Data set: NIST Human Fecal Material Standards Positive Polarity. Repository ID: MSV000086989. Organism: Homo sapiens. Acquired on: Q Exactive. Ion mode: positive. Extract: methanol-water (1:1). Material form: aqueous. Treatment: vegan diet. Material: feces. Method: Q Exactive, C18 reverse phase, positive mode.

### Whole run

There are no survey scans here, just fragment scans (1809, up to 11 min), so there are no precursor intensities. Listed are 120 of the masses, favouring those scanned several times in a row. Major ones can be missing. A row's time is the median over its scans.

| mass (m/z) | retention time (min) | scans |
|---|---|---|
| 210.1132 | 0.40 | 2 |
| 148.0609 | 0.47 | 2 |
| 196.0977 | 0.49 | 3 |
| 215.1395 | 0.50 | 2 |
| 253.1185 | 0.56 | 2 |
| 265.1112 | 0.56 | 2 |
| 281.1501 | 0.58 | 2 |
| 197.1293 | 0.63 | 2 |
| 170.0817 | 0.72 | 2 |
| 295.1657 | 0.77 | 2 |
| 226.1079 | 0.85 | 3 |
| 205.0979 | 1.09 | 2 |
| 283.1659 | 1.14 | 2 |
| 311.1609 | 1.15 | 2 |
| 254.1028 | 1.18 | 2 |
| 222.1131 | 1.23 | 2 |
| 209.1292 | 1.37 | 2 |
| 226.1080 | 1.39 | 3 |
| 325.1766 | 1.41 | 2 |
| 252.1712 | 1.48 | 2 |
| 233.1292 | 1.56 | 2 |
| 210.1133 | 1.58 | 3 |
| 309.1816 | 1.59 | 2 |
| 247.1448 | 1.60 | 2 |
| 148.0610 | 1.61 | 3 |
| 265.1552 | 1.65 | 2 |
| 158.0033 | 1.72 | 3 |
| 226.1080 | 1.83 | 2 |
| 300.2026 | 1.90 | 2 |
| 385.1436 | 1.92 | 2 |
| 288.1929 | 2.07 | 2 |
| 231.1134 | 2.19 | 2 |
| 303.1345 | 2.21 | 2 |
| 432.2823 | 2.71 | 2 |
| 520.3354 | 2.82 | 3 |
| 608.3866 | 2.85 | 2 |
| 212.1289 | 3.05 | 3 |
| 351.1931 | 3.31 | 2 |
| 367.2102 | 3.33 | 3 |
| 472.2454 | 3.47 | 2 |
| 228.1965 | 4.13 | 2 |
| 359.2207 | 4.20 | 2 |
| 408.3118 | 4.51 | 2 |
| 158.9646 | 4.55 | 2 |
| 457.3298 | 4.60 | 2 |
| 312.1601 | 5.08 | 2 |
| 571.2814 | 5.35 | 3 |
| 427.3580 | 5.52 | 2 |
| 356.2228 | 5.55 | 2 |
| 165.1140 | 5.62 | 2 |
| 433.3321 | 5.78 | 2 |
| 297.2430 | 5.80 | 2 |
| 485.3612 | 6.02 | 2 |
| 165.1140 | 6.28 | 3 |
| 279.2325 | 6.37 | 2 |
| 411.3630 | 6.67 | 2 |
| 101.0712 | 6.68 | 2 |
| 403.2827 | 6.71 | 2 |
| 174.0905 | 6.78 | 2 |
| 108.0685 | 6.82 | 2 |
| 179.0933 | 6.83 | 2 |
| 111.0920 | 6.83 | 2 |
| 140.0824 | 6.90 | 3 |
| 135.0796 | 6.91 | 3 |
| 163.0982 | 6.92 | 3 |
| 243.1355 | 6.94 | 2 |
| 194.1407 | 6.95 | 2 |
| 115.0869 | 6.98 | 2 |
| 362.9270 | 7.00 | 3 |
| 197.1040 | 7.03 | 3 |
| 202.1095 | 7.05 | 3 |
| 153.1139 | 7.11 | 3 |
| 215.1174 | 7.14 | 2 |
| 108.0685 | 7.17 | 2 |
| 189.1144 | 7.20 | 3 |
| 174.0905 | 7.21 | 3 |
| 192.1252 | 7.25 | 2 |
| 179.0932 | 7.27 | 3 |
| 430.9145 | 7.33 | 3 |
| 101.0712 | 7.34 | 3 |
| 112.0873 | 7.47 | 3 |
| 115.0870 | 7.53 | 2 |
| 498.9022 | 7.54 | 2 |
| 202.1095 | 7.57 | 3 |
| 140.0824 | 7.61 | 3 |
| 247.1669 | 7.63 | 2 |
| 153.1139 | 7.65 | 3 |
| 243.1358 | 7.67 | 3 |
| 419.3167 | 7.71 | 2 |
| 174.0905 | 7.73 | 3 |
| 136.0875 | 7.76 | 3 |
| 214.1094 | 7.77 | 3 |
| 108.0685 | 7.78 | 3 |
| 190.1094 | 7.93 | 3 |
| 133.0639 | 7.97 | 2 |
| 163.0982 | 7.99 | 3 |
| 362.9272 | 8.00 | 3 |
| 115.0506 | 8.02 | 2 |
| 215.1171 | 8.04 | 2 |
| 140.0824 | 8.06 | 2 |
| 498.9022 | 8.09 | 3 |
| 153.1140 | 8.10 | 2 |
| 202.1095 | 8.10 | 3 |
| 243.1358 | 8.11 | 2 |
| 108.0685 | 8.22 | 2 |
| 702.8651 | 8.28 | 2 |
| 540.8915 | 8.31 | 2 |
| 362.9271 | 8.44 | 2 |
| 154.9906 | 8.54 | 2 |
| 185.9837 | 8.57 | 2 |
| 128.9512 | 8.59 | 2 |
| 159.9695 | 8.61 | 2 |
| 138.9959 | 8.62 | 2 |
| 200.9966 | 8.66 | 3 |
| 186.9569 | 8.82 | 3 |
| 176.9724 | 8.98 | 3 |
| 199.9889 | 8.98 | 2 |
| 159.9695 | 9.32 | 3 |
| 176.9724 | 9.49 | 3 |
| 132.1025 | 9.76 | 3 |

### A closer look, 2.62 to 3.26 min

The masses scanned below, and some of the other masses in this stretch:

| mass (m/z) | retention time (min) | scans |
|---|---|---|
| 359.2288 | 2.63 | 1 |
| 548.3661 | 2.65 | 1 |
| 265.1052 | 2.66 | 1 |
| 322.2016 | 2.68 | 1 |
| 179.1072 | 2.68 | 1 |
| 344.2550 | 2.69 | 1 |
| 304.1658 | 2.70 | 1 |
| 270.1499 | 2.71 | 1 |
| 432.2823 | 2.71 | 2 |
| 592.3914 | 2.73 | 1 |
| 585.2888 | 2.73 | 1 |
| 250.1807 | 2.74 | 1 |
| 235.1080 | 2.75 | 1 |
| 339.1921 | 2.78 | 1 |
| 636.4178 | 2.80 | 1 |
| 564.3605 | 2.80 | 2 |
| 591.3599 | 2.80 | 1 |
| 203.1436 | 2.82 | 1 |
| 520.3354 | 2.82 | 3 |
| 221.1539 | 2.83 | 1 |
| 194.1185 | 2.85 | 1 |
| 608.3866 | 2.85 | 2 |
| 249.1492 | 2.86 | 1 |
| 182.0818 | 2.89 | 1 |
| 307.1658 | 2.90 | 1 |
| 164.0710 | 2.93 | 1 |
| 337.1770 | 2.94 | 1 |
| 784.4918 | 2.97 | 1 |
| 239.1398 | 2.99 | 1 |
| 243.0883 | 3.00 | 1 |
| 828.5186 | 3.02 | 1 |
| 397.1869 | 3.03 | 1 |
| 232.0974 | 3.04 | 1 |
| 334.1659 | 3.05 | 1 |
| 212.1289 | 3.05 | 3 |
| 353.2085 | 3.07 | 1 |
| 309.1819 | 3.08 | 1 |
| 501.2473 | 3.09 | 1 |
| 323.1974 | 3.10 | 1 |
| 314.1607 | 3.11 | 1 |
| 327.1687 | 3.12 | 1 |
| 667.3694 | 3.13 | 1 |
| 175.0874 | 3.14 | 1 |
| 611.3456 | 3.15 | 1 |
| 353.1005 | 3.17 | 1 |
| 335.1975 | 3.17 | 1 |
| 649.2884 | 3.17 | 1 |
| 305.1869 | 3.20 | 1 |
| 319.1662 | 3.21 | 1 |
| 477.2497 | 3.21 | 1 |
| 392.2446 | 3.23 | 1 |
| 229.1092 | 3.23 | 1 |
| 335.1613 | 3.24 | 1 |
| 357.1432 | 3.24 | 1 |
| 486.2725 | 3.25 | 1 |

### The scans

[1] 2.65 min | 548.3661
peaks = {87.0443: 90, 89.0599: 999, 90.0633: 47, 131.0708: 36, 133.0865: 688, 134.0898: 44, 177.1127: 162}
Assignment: C24H54NO12+; most likely C24H50O12 as [M+NH4]+. No structure assigned. Confidence 0.94.
Annotated peaks:
  m/z 87.0443 C4H7O2+
  m/z 89.0599 C4H9O2+
  m/z 133.0865 C6H13O3+
  m/z 177.1127 C8H17O4+
Structure candidates for C24H50O12 [M+NH4]+, most likely first:
  CCOCCOCCOCCOCCOCCOCCOCCOCCOCCOCCOCCO (in silico): 13%
  other: 87%

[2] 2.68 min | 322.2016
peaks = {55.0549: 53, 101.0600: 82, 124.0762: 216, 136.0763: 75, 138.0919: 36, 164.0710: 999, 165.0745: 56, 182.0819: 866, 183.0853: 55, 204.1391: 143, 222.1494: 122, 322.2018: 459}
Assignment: The ion is C18H28NO4+. Confidence 1.00.
Annotated peaks:
  m/z 55.0549 C4H7+
  m/z 101.0600 C5H9O2+
  m/z 124.0762 C7H10NO+
  m/z 136.0763 C8H10NO+
  m/z 164.0710 C9H10NO2+
  m/z 182.0819 C9H12NO3+
  m/z 204.1391 C13H18NO+
  m/z 222.1494 C13H20NO2+
  m/z 322.2018 precursor

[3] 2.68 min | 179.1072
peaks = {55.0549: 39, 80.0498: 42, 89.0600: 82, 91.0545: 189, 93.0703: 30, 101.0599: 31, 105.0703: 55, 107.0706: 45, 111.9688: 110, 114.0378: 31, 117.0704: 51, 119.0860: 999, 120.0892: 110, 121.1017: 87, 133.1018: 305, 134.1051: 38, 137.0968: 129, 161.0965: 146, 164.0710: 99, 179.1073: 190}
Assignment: The ion is C11H15O2+. Confidence 1.00.
Annotated peaks:
  m/z 91.0545 C7H7+
  m/z 105.0703 C8H9+
  m/z 117.0704 C9H9+
  m/z 119.0860 C9H11+
  m/z 121.1017 C9H13+
  m/z 133.1018 C10H13+
  m/z 137.0968 C9H13O+
  m/z 161.0965 C11H13O+
  m/z 179.1073 precursor

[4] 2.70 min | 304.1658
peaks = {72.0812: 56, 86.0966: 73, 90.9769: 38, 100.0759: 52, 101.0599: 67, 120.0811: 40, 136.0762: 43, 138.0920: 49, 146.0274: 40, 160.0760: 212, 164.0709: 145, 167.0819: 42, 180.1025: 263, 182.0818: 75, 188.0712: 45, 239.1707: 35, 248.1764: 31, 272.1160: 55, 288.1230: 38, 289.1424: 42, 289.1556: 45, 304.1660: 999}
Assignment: C16H22N3O3+ fits the precursor's mass; [M+H]+ of C16H21N3O3. Structure not assigned.
Annotated peaks:
  m/z 72.0812 C4H10N+
  m/z 86.0966 C5H12N+
  m/z 100.0759 C5H10NO+
  m/z 101.0599 C5H9O2+
  m/z 120.0811 C8H10N+
  m/z 136.0762 C8H10NO+
  m/z 138.0920 C8H12NO+
  m/z 160.0760 C10H10NO+
  m/z 164.0709 C9H10NO2+
  m/z 167.0819 C8H11N2O2+
  m/z 180.1025 C10H14NO2+
  m/z 182.0818 C9H12NO3+
  m/z 188.0712 C11H10NO2+
  m/z 248.1764 C14H22N3O+
  m/z 272.1160 C15H16N2O3+•
  m/z 289.1424 C15H19N3O3+•
  m/z 304.1660 precursor

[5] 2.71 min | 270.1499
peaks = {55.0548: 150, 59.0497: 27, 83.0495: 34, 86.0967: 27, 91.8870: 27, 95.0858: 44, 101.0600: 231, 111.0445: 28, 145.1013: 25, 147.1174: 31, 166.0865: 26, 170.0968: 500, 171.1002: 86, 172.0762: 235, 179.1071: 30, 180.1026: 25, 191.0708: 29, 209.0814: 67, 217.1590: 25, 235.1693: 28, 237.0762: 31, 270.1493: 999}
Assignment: The ion is C17H20NO2+. Confidence 1.00.
Annotated peaks:
  m/z 55.0548 C4H7+
  m/z 59.0497 C3H7O+
  m/z 83.0495 C5H7O+
  m/z 86.0967 C5H12N+
  m/z 95.0858 C7H11+
  m/z 101.0600 C5H9O2+
  m/z 111.0445 C6H7O2+
  m/z 145.1013 C11H13+
  m/z 147.1174 C11H15+
  m/z 166.0865 C9H12NO2+
  m/z 170.0968 C12H12N+
  m/z 172.0762 C11H10NO+
  m/z 179.1071 C11H15O2+
  m/z 180.1026 C10H14NO2+
  m/z 270.1493 precursor
Structure candidates for C17H20NO2 [M]+, most likely first:
  O=C(O)CCCC[n+]1ccc(Cc2ccccc2)cc1 (in silico): 6%
  Cc1cc(-c2ccccc2)cc[n+]1CCCCC(=O)O (in silico): 4%
  O=C(O)CCCC[n+]1cccc(Cc2ccccc2)c1 (in silico): 3%
  other: 87%

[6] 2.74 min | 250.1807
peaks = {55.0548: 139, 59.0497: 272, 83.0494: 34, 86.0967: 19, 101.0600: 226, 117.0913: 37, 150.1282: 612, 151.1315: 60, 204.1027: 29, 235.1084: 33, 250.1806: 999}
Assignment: The ion is C15H24NO2+. Confidence 1.00.
Annotated peaks:
  m/z 55.0548 C4H7+
  m/z 59.0497 C3H7O+
  m/z 83.0494 C5H7O+
  m/z 101.0600 C5H9O2+
  m/z 117.0913 C6H13O2+
  m/z 150.1282 C10H16N+
  m/z 250.1806 precursor

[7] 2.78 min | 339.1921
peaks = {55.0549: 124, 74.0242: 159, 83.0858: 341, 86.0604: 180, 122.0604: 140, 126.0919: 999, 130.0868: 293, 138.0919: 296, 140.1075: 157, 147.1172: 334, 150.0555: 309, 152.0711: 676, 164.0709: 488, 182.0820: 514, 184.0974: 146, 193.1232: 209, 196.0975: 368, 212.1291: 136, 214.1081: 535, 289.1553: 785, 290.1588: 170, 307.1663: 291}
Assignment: Best formula C17H26N2O5 as [M+H]+; not identified further.
Annotated peaks:
  m/z 55.0549 C4H7+
  m/z 74.0242 C2H4NO2+
  m/z 83.0858 C6H11+
  m/z 86.0604 C4H8NO+
  m/z 122.0604 C7H8NO+
  m/z 126.0919 C7H12NO+
  m/z 130.0868 C6H12NO2+
  m/z 138.0919 C8H12NO+
  m/z 140.1075 C8H14NO+
  m/z 147.1172 C11H15+
  m/z 150.0555 C8H8NO2+
  m/z 152.0711 C8H10NO2+
  m/z 164.0709 C9H10NO2+
  m/z 182.0820 C9H12NO3+
  m/z 184.0974 C9H14NO3+
  m/z 193.1232 C12H17O2+
  m/z 196.0975 C10H14NO3+
  m/z 212.1291 C11H18NO3+
  m/z 214.1081 C10H16NO4+
  m/z 289.1553 C16H21N2O3+
  m/z 307.1663 C16H23N2O4+

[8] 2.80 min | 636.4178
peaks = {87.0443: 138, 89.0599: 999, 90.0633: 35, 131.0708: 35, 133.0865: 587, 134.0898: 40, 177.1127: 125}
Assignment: C28H62NO14+; most likely C28H58O14 as [M+NH4]+. No structure assigned. Confidence 0.94.
Annotated peaks:
  m/z 87.0443 C4H7O2+
  m/z 89.0599 C4H9O2+
  m/z 133.0865 C6H13O3+
  m/z 177.1127 C8H17O4+
Structure candidates for C28H58O14 [M+NH4]+, most likely first:
  CCOCCOCCOCCOCCOCCOCCOCCOCCOCCOCCOCCOCCOCCO: 19%
  OCCOCCOCCOCCOCCOCCOCCCCOCCOCCOCCOCCOCCOCCO (in silico): 13%
  other: 68%

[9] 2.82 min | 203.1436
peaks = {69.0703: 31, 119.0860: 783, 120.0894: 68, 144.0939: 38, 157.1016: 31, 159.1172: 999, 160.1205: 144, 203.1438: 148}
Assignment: The ion is C14H19O+. Confidence 0.99.
Annotated peaks:
  m/z 119.0860 C9H11+
  m/z 159.1172 C12H15+
  m/z 203.1438 precursor

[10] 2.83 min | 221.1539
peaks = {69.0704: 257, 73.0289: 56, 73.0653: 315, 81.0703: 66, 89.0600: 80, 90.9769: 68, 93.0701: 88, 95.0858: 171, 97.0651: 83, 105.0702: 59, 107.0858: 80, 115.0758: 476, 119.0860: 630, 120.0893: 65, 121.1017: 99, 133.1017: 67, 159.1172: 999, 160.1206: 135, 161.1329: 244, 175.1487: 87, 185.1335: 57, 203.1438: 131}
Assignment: The ion is C14H21O2+. Confidence 1.00.
Annotated peaks:
  m/z 69.0704 C5H9+
  m/z 73.0289 C3H5O2+
  m/z 73.0653 C4H9O+
  m/z 81.0703 C6H9+
  m/z 93.0701 C7H9+
  m/z 95.0858 C7H11+
  m/z 97.0651 C6H9O+
  m/z 105.0702 C8H9+
  m/z 107.0858 C8H11+
  m/z 115.0758 C6H11O2+
  m/z 119.0860 C9H11+
  m/z 121.1017 C9H13+
  m/z 133.1017 C10H13+
  m/z 159.1172 C12H15+
  m/z 161.1329 C12H17+
  m/z 175.1487 C13H19+
  m/z 185.1335 C14H17+
  m/z 203.1438 C14H19O+

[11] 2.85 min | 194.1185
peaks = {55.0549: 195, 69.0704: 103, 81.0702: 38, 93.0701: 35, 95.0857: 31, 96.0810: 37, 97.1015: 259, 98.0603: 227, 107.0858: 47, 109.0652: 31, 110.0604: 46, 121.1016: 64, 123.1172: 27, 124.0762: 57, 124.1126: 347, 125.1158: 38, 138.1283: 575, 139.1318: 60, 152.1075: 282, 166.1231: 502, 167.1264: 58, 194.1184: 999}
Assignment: The ion is C11H16NO2+. Confidence 0.92.
Annotated peaks:
  m/z 55.0549 C4H7+
  m/z 69.0704 C5H9+
  m/z 81.0702 C6H9+
  m/z 93.0701 C7H9+
  m/z 95.0857 C7H11+
  m/z 96.0810 C6H10N+
  m/z 97.1015 C7H13+
  m/z 98.0603 C5H8NO+
  m/z 107.0858 C8H11+
  m/z 109.0652 C7H9O+
  m/z 110.0604 C6H8NO+
  m/z 121.1016 C9H13+
  m/z 123.1172 C9H15+
  m/z 124.0762 C7H10NO+
  m/z 124.1126 C8H14N+
  m/z 138.1283 C9H16N+
  m/z 152.1075 C9H14NO+
  m/z 166.1231 C10H16NO+
  m/z 194.1184 precursor

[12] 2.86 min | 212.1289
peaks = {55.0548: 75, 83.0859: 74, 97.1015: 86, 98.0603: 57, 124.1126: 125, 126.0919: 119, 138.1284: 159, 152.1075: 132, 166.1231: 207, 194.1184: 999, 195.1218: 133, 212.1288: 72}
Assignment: C11H18NO3+; most likely C11H17NO3 as [M+H]+. No structure assigned. Confidence 0.85.
Annotated peaks:
  m/z 55.0548 C4H7+
  m/z 83.0859 C6H11+
  m/z 97.1015 C7H13+
  m/z 98.0603 C5H8NO+
  m/z 124.1126 C8H14N+
  m/z 126.0919 C7H12NO+
  m/z 138.1284 C9H16N+
  m/z 152.1075 C9H14NO+
  m/z 166.1231 C10H16NO+
  m/z 194.1184 C11H16NO2+
  m/z 212.1288 precursor

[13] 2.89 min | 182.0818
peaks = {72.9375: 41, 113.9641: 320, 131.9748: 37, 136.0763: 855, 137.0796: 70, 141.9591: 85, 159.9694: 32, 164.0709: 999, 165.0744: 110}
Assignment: C9H12NO3+; most likely C9H11NO3 as [M+H]+. No structure assigned. Confidence 0.90.
Annotated peaks:
  m/z 136.0763 C8H10NO+
  m/z 164.0709 C9H10NO2+

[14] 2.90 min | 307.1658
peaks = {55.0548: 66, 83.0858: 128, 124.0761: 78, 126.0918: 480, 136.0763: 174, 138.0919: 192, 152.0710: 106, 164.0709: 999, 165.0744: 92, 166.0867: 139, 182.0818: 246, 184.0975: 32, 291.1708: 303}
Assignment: Best ion formula, uncertain: C16H23N2O4+. Confidence 0.51.
Annotated peaks:
  m/z 55.0548 C4H7+
  m/z 83.0858 C6H11+
  m/z 124.0761 C7H10NO+
  m/z 126.0918 C7H12NO+
  m/z 136.0763 C8H10NO+
  m/z 138.0919 C8H12NO+
  m/z 152.0710 C8H10NO2+
  m/z 164.0709 C9H10NO2+
  m/z 166.0867 C9H12NO2+
  m/z 182.0818 C9H12NO3+

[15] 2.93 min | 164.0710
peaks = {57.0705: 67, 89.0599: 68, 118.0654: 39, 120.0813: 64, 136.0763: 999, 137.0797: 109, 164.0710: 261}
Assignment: Comes out with scan 13, and together they fit one molecule, C9H11NO3, as [M+H]+ there and [M+H-H2O]+ here. The ion is then C9H10NO2+.
Annotated peaks:
  m/z 120.0813 C8H10N+
  m/z 136.0763 C8H10NO+
  m/z 164.0710 precursor

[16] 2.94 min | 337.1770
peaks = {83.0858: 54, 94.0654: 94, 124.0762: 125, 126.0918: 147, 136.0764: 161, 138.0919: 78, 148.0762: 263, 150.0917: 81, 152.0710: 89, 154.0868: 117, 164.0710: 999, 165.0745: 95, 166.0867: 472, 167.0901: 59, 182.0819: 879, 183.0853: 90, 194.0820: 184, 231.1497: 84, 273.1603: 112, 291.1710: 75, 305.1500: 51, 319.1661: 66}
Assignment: C17H25N2O5+; most likely C17H24N2O5 as [M+H]+. No structure assigned. Confidence 0.81.
Annotated peaks:
  m/z 83.0858 C6H11+
  m/z 94.0654 C6H8N+
  m/z 124.0762 C7H10NO+
  m/z 126.0918 C7H12NO+
  m/z 136.0764 C8H10NO+
  m/z 138.0919 C8H12NO+
  m/z 148.0762 C9H10NO+
  m/z 150.0917 C9H12NO+
  m/z 152.0710 C8H10NO2+
  m/z 154.0868 C8H12NO2+
  m/z 164.0710 C9H10NO2+
  m/z 166.0867 C9H12NO2+
  m/z 182.0819 C9H12NO3+
  m/z 194.0820 C10H12NO3+
  m/z 231.1497 C14H19N2O+
  m/z 273.1603 C16H21N2O2+
  m/z 291.1710 C16H23N2O3+
  m/z 305.1500 C16H21N2O4+
  m/z 319.1661 C17H23N2O4+

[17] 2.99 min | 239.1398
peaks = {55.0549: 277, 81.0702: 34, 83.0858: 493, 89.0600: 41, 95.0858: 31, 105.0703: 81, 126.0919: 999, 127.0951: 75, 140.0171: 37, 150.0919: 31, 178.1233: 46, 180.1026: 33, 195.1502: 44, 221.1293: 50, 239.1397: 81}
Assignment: The ion is C12H19N2O3+. Confidence 0.99.
Annotated peaks:
  m/z 55.0549 C4H7+
  m/z 83.0858 C6H11+
  m/z 105.0703 C8H9+
  m/z 126.0919 C7H12NO+
  m/z 178.1233 C11H16NO+
  m/z 195.1502 C11H19N2O+
  m/z 221.1293 C12H17N2O2+
  m/z 239.1397 precursor

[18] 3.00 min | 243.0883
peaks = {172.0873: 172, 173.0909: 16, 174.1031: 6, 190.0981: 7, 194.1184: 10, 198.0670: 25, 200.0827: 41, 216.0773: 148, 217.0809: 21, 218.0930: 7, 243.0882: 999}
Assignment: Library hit: lumichrome; C12H10N4O2; [M+H]+; Cc1cc2nc3nc(O)nc(O)c3nc2cc1C.
Annotated peaks:
  m/z 172.0873 C10H10N3+
  m/z 198.0670 C11H8N3O+
  m/z 200.0827 C11H10N3O+
  m/z 216.0773 C11H10N3O2+
  m/z 243.0882 precursor

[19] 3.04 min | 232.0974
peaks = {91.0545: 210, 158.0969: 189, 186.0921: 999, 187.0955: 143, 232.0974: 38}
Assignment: C13H14NO3+; most likely C13H13NO3 as [M+H]+. No structure assigned. Confidence 0.89.
Annotated peaks:
  m/z 91.0545 C7H7+
  m/z 158.0969 C11H12N+
  m/z 186.0921 C12H12NO+
  m/z 232.0974 precursor

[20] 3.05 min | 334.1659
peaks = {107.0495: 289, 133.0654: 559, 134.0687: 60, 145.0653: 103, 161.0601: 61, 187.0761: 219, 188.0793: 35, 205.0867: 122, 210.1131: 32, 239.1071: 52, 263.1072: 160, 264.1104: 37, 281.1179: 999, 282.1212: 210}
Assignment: C18H24NO5+; most likely C18H20O5 as [M+NH4]+. No structure assigned. Confidence 0.97.
Annotated peaks:
  m/z 107.0495 C7H7O+
  m/z 133.0654 C9H9O+
  m/z 145.0653 C10H9O+
  m/z 161.0601 C10H9O2+
  m/z 187.0761 C12H11O2+
  m/z 205.0867 C12H13O3+
  m/z 239.1071 C16H15O2+
  m/z 263.1072 C18H15O2+
  m/z 281.1179 C18H17O3+

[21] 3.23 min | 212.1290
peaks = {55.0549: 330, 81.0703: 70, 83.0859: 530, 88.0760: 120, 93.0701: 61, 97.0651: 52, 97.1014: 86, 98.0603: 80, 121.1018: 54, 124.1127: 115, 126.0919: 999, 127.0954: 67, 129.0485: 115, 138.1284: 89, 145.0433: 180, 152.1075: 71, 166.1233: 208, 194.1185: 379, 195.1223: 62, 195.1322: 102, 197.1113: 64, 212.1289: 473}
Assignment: The ion is C11H18NO3+. Confidence 1.00.
Annotated peaks:
  m/z 55.0549 C4H7+
  m/z 81.0703 C6H9+
  m/z 83.0859 C6H11+
  m/z 88.0760 C4H10NO+
  m/z 93.0701 C7H9+
  m/z 97.0651 C6H9O+
  m/z 97.1014 C7H13+
  m/z 98.0603 C5H8NO+
  m/z 121.1018 C9H13+
  m/z 124.1127 C8H14N+
  m/z 126.0919 C7H12NO+
  m/z 138.1284 C9H16N+
  m/z 152.1075 C9H14NO+
  m/z 166.1233 C10H16NO+
  m/z 194.1185 C11H16NO2+
  m/z 212.1289 precursor

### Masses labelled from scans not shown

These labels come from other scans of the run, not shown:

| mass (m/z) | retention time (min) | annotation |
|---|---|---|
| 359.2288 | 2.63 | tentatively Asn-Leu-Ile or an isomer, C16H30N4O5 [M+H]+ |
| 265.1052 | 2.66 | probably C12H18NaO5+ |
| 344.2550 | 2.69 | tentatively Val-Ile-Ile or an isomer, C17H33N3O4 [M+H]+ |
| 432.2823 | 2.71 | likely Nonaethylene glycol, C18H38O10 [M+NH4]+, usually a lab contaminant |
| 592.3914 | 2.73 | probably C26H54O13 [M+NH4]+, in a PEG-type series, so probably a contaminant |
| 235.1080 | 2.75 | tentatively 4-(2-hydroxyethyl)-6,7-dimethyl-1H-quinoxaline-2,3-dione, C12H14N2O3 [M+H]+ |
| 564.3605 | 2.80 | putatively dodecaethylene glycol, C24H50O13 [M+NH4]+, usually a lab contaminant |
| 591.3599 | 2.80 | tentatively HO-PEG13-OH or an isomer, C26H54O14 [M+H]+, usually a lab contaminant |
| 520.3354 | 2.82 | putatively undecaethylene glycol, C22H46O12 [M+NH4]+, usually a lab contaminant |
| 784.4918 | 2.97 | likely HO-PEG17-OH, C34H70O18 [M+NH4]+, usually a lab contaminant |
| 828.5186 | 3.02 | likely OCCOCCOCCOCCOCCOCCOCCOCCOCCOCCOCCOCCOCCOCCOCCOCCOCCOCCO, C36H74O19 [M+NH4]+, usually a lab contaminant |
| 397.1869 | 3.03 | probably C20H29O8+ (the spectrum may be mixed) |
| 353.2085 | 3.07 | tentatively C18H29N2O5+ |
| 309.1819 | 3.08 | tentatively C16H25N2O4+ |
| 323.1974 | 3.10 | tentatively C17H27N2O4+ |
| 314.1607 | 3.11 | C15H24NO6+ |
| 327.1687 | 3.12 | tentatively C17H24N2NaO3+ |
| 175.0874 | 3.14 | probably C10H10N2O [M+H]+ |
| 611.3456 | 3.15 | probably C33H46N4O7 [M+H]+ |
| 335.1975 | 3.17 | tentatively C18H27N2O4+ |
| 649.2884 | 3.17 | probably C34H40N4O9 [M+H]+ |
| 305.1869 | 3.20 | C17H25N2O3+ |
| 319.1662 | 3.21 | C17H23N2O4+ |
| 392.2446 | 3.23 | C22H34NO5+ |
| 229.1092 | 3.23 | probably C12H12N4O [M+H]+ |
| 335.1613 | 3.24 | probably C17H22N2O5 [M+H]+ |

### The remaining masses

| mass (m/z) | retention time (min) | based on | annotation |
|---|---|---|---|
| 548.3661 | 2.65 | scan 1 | probably C24H50O12 [M+NH4]+, in a PEG-type series, so probably a contaminant |
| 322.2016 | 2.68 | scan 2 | C18H28NO4+ |
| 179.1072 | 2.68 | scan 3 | C11H15O2+ |
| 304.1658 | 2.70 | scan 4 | probably C16H21N3O3 [M+H]+ |
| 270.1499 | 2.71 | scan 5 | C17H20NO2+ |
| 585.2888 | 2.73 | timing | probably [M+K]+ of the molecule that gives 564.3605 (putatively dodecaethylene glycol), usually a lab contaminant |
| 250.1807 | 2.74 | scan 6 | C15H24NO2+ |
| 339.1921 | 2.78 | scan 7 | probably C17H26N2O5 [M+H]+ |
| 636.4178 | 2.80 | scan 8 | probably C28H58O14 [M+NH4]+, in a PEG-type series, so probably a contaminant |
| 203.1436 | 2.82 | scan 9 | C14H19O+ |
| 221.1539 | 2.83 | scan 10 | C14H21O2+ |
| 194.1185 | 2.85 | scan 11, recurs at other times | C11H16NO2+ (perhaps background, or a peak's tail) |
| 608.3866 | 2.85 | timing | probably [M+NH4]+ of the molecule that gives 591.3599 (tentatively HO-PEG13-OH or an isomer), usually a lab contaminant |
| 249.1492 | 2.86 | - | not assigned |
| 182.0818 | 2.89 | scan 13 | probably C9H11NO3 [M+H]+ |
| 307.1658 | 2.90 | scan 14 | tentatively C16H23N2O4+ |
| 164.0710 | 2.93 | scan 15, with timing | probably [M+H-H2O]+ of the molecule that gives 182.0818 (C9H11NO3) |
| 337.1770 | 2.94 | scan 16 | probably C17H24N2O5 [M+H]+ |
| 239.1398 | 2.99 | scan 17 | C12H19N2O3+ |
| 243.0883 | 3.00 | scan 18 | putatively lumichrome, C12H10N4O2 [M+H]+ |
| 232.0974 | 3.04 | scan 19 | probably C13H13NO3 [M+H]+ |
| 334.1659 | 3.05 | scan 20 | probably C18H20O5 [M+NH4]+ |
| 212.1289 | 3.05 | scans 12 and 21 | probably C11H17NO3 [M+H]+ |
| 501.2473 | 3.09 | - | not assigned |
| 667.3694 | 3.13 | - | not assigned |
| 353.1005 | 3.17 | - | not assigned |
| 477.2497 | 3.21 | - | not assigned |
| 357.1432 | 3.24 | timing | probably [M+Na]+ of the molecule that gives 335.1613 (C17H22N2O5) |
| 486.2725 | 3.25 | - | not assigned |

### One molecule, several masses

- At 2.80 min, 2 masses probably come from one molecule, putatively dodecaethylene glycol (C24H50O13), usually a lab contaminant: 564.3605 [M+NH4]+ and 585.2888 [M+K]+.
- At 2.80 min, 2 masses probably come from one molecule, tentatively HO-PEG13-OH or an isomer (C26H54O14), usually a lab contaminant: 591.3599 [M+H]+ and 608.3866 [M+NH4]+.
- At 2.89 min, 2 masses probably come from one molecule, C9H11NO3: 182.0818 [M+H]+ and 164.0710 [M+H-H2O]+.
- At 3.24 min, 2 masses probably come from one molecule, C17H22N2O5: 335.1613 [M+H]+ and 357.1432 [M+Na]+.